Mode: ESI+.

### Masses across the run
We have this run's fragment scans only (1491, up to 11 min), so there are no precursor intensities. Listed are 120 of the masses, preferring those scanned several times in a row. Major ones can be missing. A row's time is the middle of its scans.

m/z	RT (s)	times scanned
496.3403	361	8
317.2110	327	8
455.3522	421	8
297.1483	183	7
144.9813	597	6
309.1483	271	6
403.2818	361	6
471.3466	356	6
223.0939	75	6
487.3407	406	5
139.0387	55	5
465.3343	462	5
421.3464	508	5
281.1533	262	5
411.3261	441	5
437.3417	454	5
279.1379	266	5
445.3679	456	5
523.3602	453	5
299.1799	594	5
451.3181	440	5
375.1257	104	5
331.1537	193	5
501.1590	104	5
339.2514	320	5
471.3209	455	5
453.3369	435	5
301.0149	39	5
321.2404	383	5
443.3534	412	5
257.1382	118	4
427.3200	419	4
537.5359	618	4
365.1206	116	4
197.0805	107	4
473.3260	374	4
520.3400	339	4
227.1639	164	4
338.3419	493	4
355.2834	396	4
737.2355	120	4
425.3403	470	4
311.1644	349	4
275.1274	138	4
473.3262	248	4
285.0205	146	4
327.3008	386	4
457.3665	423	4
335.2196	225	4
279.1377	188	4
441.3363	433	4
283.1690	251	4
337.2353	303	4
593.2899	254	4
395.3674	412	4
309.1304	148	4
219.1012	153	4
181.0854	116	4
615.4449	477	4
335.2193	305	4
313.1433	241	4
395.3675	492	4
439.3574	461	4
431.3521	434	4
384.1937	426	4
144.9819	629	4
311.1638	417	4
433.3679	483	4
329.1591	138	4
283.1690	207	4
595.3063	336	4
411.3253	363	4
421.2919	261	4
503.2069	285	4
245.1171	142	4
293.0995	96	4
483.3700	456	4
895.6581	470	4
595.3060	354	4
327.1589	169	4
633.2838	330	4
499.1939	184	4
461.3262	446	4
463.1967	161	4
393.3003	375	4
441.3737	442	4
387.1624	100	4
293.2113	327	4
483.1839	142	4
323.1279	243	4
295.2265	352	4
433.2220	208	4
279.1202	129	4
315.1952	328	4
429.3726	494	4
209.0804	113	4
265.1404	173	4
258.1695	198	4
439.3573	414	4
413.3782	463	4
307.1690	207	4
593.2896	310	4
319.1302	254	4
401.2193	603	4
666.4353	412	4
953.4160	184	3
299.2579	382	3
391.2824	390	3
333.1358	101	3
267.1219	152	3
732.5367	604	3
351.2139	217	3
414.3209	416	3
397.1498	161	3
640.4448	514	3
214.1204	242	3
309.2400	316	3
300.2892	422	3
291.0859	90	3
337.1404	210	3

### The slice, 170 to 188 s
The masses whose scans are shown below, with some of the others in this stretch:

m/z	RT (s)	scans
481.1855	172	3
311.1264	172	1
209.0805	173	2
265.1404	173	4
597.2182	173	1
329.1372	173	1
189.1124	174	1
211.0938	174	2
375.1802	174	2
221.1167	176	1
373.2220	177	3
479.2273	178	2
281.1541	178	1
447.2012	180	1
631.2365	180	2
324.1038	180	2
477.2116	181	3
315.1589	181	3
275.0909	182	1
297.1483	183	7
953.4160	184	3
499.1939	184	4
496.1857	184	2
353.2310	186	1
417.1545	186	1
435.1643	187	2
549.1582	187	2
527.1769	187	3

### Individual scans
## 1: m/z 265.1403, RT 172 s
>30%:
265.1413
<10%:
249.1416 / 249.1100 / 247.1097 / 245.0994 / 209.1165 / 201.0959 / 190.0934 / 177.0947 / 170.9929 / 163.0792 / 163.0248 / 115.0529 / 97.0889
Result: Best ion formula, uncertain: C13H22NaO4+. A better scan would help confirm this.

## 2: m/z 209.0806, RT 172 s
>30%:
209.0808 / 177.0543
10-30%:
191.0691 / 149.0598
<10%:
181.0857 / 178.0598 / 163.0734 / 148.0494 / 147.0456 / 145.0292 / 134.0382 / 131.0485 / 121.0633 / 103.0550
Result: C11H13O4+; most likely C11H12O4 as [M+H]+. No structure assigned. (p = 0.95).
Ranked candidates for C11H12O4 [M+H]+:
Sinapaldehyde, COc1cc(C=CC=O)cc(OC)c1O, p=35%
Methyl ferulate, COC(=O)C=Cc1ccc(O)c(OC)c1, p=4%
other, p=61%
Assigned peaks:
103.0550: C8H7+ (C3H6O4 lost)
131.0485: C9H7O+ (C2H6O3 lost)
149.0598: C9H9O2+ (C2H4O2 lost)
177.0543: C10H9O3+ (CH4O lost)
181.0857: C10H13O3+ (CO lost)
191.0691: C11H11O3+ (H2O lost)
209.0808: precursor

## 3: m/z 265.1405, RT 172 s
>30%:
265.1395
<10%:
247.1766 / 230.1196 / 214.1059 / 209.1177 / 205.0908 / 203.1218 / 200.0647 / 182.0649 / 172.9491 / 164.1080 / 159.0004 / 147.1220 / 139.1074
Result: Best ion formula, uncertain: C13H22NaO4+. A better scan would help confirm this.

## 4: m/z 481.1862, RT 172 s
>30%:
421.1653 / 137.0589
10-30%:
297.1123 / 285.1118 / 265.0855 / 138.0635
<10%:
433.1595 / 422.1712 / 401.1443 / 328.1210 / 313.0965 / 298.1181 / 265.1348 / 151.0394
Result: C27H29O8+; most likely C27H28O8 as [M+H]+. No structure assigned. A better scan would help confirm this. (p = 0.71).
Assigned peaks:
137.0589: C8H9O2+
151.0394: C8H7O3+
265.0855: C17H13O3+
285.1118: C17H17O4+ (C10H12O4 lost)
297.1123: C18H17O4+ (C9H12O4 lost)
421.1653: C25H25O6+ (C2H4O2 lost)

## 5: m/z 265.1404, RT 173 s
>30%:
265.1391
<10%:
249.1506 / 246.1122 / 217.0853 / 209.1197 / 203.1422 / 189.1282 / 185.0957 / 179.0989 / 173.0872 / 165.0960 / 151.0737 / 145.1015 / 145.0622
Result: Best ion formula, uncertain: C13H22NaO4+. A better scan would help confirm this.

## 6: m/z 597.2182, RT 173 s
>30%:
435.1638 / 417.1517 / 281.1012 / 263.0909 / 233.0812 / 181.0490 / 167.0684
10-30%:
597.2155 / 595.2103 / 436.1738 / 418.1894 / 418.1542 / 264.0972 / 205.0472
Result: Composition C28H37O14+; not identified further. (p = 0.95).
Assigned peaks:
181.0490: C9H9O4+
233.0812: C13H13O4+
263.0909: C14H15O5+
281.1012: C14H17O6+
417.1517: C22H25O8+ (C6H12O6 lost)
435.1638: C22H27O9+ (C6H10O5 lost)
436.1738: C22H28O9+•

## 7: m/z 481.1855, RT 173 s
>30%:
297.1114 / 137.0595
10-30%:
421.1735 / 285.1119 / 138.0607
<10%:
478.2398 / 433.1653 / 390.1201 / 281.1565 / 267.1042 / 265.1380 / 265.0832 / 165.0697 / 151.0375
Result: Best ion formula, uncertain: C27H29O8+. A better scan would help confirm this. (p = 0.84).
Assigned peaks:
137.0595: C8H9O2+
165.0697: C13H9+
285.1119: C17H17O4+ (C10H12O4 lost)
297.1114: C18H17O4+ (C9H12O4 lost)
433.1653: C26H25O6+ (CH4O2 lost)

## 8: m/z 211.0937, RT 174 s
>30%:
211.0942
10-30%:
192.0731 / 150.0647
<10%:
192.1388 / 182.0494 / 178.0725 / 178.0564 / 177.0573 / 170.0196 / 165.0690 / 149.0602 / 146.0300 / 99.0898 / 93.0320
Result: Best ion formula, uncertain: C9H16NaO4+. A better scan would help confirm this.

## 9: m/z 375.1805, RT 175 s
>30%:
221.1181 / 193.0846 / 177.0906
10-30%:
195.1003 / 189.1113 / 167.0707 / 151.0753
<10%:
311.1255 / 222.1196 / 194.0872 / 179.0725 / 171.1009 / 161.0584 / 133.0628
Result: C21H27O6+; most likely C21H26O6 as [M+H]+. No structure assigned. (p = 0.73).
Assigned peaks:
151.0753: C9H11O2+
167.0707: C9H11O3+
171.1009: C9H15O3+
177.0906: C11H13O2+ (C10H14O4 lost)
189.1113: C9H17O4+ (C12H10O2 lost)
193.0846: C11H13O3+ (C10H14O3 lost)
195.1003: C11H15O3+ (C10H12O3 lost)

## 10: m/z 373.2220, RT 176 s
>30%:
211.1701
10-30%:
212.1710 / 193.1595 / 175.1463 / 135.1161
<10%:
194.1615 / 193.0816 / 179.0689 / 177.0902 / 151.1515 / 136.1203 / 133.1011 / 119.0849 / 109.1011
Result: Composition C19H33O7+; not identified further. A better scan would help confirm this.

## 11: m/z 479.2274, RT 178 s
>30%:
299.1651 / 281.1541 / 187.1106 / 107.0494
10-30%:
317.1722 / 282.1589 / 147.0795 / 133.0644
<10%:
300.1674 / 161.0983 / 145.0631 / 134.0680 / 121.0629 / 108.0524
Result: Tentatively OCC1OC(OC(CCc2ccc(O)cc2)CC(O)CCc2ccc(O)cc2)C(O)C(O)C1O or a related isomer (C25H34O9, [M+H]+). (p = 0.52). Class: Diarylheptanoids.
Ranked candidates for C25H34O9 [M+H]+:
OCC1OC(OC(CCc2ccc(O)cc2)CC(O)CCc2ccc(O)cc2)C(O)C(O)C1O, p=32%
OCC1OC(OC(CCc2ccc(O)cc2)C(O)CCCc2ccc(O)cc2)C(O)C(O)C1O, p=4%
other, p=64%
Assigned peaks:
107.0494: C7H7O+
133.0644: C9H9O+
147.0795: C10H11O+
187.1106: C13H15O+
281.1541: C19H21O2+ (C6H14O7 lost)

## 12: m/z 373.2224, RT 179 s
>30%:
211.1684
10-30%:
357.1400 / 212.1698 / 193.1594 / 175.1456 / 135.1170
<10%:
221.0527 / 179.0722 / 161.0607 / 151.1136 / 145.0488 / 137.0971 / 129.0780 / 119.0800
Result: C19H33O7+; most likely C19H32O7 as [M+H]+. No structure assigned. (p = 0.89).
Assigned peaks:
135.1170: C10H15+
145.0488: C6H9O4+
211.1684: C13H23O2+ (C6H10O5 lost)

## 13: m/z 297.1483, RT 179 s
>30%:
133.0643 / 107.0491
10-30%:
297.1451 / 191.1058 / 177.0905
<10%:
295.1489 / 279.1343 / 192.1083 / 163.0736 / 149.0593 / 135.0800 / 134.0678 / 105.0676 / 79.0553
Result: Composition C19H21O3+; not identified further. May be an in-source fragment. (p = 1.00).
Assigned peaks:
107.0491: C7H7O+ (C12H14O2 lost)
133.0643: C9H9O+ (C10H12O2 lost)
177.0905: C11H13O2+ (C8H8O lost)
191.1058: C12H15O2+ (C7H6O lost)
297.1451: precursor

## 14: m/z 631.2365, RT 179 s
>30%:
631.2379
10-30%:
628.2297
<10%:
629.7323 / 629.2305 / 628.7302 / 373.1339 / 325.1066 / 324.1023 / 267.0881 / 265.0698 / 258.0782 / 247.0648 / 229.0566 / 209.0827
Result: Best ion formula, uncertain: C30H40NaO13+. Another ion of the same compound would help confirm this.

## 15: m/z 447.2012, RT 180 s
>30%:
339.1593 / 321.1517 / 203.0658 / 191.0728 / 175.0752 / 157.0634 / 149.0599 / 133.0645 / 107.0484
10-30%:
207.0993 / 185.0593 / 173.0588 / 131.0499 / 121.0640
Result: C24H31O8+; most likely C24H30O8 as [M+H]+. No structure assigned. (p = 0.82).
Ranked candidates for C24H30O8 [M+H]+:
O=C(CCc1ccc(O)cc1)CC(CCc1ccc(O)cc1)OC1OCC(O)C(O)C1O, p=21%
other, p=79%
Assigned peaks:
107.0484: C7H7O+
121.0640: C8H9O+
133.0645: C9H9O+
149.0599: C9H9O2+
173.0588: C11H9O2+
175.0752: C11H11O2+
185.0593: C12H9O2+
339.1593: C21H23O4+ (C3H8O4 lost)

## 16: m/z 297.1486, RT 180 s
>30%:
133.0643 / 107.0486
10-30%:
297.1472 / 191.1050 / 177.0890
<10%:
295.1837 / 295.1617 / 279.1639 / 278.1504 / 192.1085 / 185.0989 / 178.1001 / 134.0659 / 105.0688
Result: Composition C19H21O3+; not identified further. A better scan would help confirm this. (p = 0.98).
Assigned peaks:
105.0688: C8H9+ (C11H12O3 lost)
107.0486: C7H7O+ (C12H14O2 lost)
133.0643: C9H9O+ (C10H12O2 lost)
297.1472: precursor

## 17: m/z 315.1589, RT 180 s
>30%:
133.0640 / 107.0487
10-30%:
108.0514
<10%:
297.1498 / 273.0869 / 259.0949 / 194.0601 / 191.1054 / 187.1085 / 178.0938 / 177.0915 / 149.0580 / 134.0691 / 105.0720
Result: C19H23O4+; most likely C19H22O4 as [M+H]+. No structure assigned. A better scan would help confirm this. (p = 0.75).
Assigned peaks:
107.0487: C7H7O+
133.0640: C9H9O+ (C10H14O3 lost)
177.0915: C11H13O2+ (C8H10O2 lost)
191.1054: C12H15O2+ (C7H8O2 lost)

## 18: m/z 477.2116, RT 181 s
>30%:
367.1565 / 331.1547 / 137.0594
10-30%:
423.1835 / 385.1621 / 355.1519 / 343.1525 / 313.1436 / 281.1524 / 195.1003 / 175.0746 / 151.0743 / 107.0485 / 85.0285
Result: C25H33O9+; most likely C25H32O9 as [M+H]+. No structure assigned. (p = 0.93).
Assigned peaks:
85.0285: C4H5O2+
107.0485: C7H7O+
137.0594: C8H9O2+
151.0743: C9H11O2+
175.0746: C11H11O2+
195.1003: C11H15O3+
281.1524: C19H21O2+ (C6H12O7 lost)
313.1436: C19H21O4+ (C6H12O5 lost)
331.1547: C19H23O5+ (C6H10O4 lost)
343.1525: C20H23O5+ (C5H10O4 lost)
355.1519: C21H23O5+ (C4H10O4 lost)
385.1621: C22H25O6+ (C3H8O3 lost)

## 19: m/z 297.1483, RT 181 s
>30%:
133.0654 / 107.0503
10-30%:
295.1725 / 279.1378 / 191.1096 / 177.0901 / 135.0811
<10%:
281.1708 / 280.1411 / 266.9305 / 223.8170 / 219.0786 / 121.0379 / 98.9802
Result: Elutes with scan 17, and together they fit one molecule, C19H22O4, as [M+H]+ there and [M+H-H2O]+ here. So this ion is probably C19H21O3+.
Assigned peaks:
133.0654: C9H9O+ (C10H12O2 lost)
135.0811: C9H11O+ (C10H10O2 lost)
177.0901: C11H13O2+ (C8H8O lost)
279.1378: C19H19O2+ (H2O lost)

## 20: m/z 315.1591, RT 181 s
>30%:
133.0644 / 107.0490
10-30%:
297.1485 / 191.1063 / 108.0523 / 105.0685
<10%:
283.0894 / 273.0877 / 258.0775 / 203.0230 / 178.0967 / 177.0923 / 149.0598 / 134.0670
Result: C19H23O4+; most likely C19H22O4 as [M+H]+. No structure assigned. A better scan would help confirm this. (p = 0.74).
Ranked candidates for C19H22O4 [M+H]+:
Platyphyllonol, O=C(CCc1ccc(O)cc1)CC(O)CCc1ccc(O)cc1, p=12%
other, p=88%
Assigned peaks:
107.0490: C7H7O+
133.0644: C9H9O+ (C10H14O3 lost)
191.1063: C12H15O2+ (C7H8O2 lost)
297.1485: C19H21O3+ (H2O lost)

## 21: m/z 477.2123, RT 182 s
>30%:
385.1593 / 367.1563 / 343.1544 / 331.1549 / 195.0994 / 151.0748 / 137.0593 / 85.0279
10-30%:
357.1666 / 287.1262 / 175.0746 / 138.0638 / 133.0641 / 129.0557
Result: C25H33O9+; most likely C25H32O9 as [M+H]+. No structure assigned. (p = 0.92).
Assigned peaks:
85.0279: C4H5O2+
133.0641: C9H9O+
137.0593: C8H9O2+
151.0748: C9H11O2+
175.0746: C11H11O2+
287.1262: C17H19O4+ (C8H14O5 lost)
331.1549: C19H23O5+ (C6H10O4 lost)
343.1544: C20H23O5+ (C5H10O4 lost)

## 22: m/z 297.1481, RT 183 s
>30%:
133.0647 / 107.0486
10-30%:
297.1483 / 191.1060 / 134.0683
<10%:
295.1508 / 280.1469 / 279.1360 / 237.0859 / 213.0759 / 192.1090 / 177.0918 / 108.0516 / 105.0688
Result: Comes out with scan 17, and together they fit one molecule, C19H22O4, as [M+H]+ there and [M+H-H2O]+ here. The ion is then C19H21O3+.
Assigned peaks:
107.0486: C7H7O+ (C12H14O2 lost)
133.0647: C9H9O+ (C10H12O2 lost)
191.1060: C12H15O2+ (C7H6O lost)
297.1483: precursor

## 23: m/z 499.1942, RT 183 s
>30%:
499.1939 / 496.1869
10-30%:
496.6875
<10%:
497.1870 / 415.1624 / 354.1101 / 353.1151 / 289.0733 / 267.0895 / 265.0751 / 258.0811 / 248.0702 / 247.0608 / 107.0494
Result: Elutes with scan 18, and the two masses fit one molecule, C25H32O9, as [M+H]+ there and [M+Na]+ here. The ion is then C25H32NaO9+.

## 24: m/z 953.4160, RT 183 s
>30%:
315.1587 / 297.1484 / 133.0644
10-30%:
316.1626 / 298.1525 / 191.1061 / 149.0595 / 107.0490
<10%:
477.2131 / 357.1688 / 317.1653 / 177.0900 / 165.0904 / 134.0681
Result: Composition C50H65O18+; not identified further. (p = 0.98). Class: Diarylheptanoids.
Assigned peaks:
107.0490: C7H7O+
133.0644: C9H9O+
149.0595: C9H9O2+
165.0904: C10H13O2+
177.0900: C11H13O2+
191.1061: C12H15O2+
297.1484: C19H21O3+
315.1587: C19H23O4+
477.2131: C25H33O9+

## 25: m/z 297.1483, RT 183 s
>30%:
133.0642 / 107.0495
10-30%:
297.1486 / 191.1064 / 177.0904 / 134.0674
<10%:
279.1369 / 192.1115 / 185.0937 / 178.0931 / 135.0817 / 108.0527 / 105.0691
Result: Comes out with scan 17, and the two masses fit one molecule, C19H22O4, as [M+H]+ there and [M+H-H2O]+ here. So this ion is probably C19H21O3+.
Assigned peaks:
105.0691: C8H9+ (C11H12O3 lost)
107.0495: C7H7O+ (C12H14O2 lost)
133.0642: C9H9O+ (C10H12O2 lost)
177.0904: C11H13O2+ (C8H8O lost)
191.1064: C12H15O2+ (C7H6O lost)
297.1486: precursor

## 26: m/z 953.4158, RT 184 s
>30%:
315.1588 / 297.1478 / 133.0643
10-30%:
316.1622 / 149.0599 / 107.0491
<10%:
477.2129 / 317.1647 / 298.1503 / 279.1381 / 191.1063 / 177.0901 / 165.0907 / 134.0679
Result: Composition C50H65O18+; not identified further. (p = 0.98). Class: Diarylheptanoids.
Assigned peaks:
107.0491: C7H7O+
133.0643: C9H9O+
149.0599: C9H9O2+
165.0907: C10H13O2+
177.0901: C11H13O2+
191.1063: C12H15O2+
297.1478: C19H21O3+
315.1588: C19H23O4+

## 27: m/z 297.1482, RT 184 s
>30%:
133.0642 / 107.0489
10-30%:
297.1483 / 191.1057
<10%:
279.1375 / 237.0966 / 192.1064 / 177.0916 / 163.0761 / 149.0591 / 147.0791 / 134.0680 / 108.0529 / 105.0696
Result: Comes out with scan 17, and the two masses fit one molecule, C19H22O4, as [M+H]+ there and [M+H-H2O]+ here. So this ion is probably C19H21O3+.
Assigned peaks:
105.0696: C8H9+ (C11H12O3 lost)
107.0489: C7H7O+ (C12H14O2 lost)
133.0642: C9H9O+ (C10H12O2 lost)
177.0916: C11H13O2+ (C8H8O lost)
191.1057: C12H15O2+ (C7H6O lost)
297.1483: precursor

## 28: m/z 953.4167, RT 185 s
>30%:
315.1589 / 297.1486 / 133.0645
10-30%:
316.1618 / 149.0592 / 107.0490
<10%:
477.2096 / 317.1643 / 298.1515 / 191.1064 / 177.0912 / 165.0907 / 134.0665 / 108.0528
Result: Composition C50H65O18+; not identified further. (p = 0.98). Class: Diarylheptanoids.
Assigned peaks:
107.0490: C7H7O+
133.0645: C9H9O+
149.0592: C9H9O2+
165.0907: C10H13O2+
177.0912: C11H13O2+
191.1064: C12H15O2+
297.1486: C19H21O3+
315.1589: C19H23O4+
477.2096: C25H33O9+

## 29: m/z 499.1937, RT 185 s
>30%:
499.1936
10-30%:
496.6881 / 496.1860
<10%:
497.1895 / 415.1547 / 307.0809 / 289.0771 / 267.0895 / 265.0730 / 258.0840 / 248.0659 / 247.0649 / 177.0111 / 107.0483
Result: Elutes with scan 18, and together they fit one molecule, C25H32O9, as [M+H]+ there and [M+Na]+ here. So this ion is probably C25H32NaO9+.

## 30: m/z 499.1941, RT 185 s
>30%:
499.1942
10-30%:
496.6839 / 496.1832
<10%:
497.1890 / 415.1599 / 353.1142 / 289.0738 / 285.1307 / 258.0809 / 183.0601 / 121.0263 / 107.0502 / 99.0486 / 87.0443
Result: Comes out with scan 18, and the two masses fit one molecule, C25H32O9, as [M+H]+ there and [M+Na]+ here. The ion is then C25H32NaO9+.

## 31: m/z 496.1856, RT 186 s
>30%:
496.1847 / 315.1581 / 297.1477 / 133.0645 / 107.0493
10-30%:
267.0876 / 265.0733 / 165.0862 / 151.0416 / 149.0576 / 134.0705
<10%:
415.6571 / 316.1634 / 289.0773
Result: Fragments with one fitting formula: 107.0493 C7H7O+. No formula scored well. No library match.

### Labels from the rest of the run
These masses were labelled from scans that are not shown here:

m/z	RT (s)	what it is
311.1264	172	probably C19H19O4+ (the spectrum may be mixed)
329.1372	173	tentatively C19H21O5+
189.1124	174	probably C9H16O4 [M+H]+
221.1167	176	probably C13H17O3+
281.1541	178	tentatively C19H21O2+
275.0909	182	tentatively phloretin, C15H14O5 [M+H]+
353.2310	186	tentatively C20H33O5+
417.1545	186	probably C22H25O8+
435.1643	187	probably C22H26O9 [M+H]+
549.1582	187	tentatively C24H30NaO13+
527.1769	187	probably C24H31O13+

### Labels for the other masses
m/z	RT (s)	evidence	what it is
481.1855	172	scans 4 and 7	probably C27H28O8 [M+H]+
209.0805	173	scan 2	probably C11H12O4 [M+H]+
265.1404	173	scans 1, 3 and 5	tentatively C13H22NaO4+
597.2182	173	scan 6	C28H37O14+
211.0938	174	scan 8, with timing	probably [M+Na]+ of the molecule that gives 189.1124 (C9H16O4)
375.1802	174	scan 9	probably C21H26O6 [M+H]+
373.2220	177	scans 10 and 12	probably C19H32O7 [M+H]+
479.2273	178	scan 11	tentatively OCC1OC(OC(CCc2ccc(O)cc2)CC(O)CCc2ccc(O)cc2)C(O)C(O)C1O or an isomer, C25H34O9 [M+H]+
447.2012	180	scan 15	probably C24H30O8 [M+H]+
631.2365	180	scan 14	tentatively C30H40NaO13+
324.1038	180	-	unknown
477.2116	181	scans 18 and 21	probably C25H32O9 [M+H]+
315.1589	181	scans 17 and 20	probably C19H22O4 [M+H]+
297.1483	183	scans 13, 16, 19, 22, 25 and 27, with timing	probably [M+H-H2O]+ of the molecule that gives 315.1589 (C19H22O4)
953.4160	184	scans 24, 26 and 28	C50H65O18+
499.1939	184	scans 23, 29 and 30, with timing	probably [M+Na]+ of the molecule that gives 477.2116 (C25H32O9)
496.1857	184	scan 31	unknown

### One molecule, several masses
- At 174 s, 2 masses probably come from one molecule, C9H16O4: 189.1124 [M+H]+ and 211.0938 [M+Na]+.
- At 181 s, 2 masses probably come from one molecule, C25H32O9: 477.2116 [M+H]+ and 499.1939 [M+Na]+.
- At 181 s, 2 masses probably come from one molecule, C19H22O4: 315.1589 [M+H]+ and 297.1483 [M+H-H2O]+.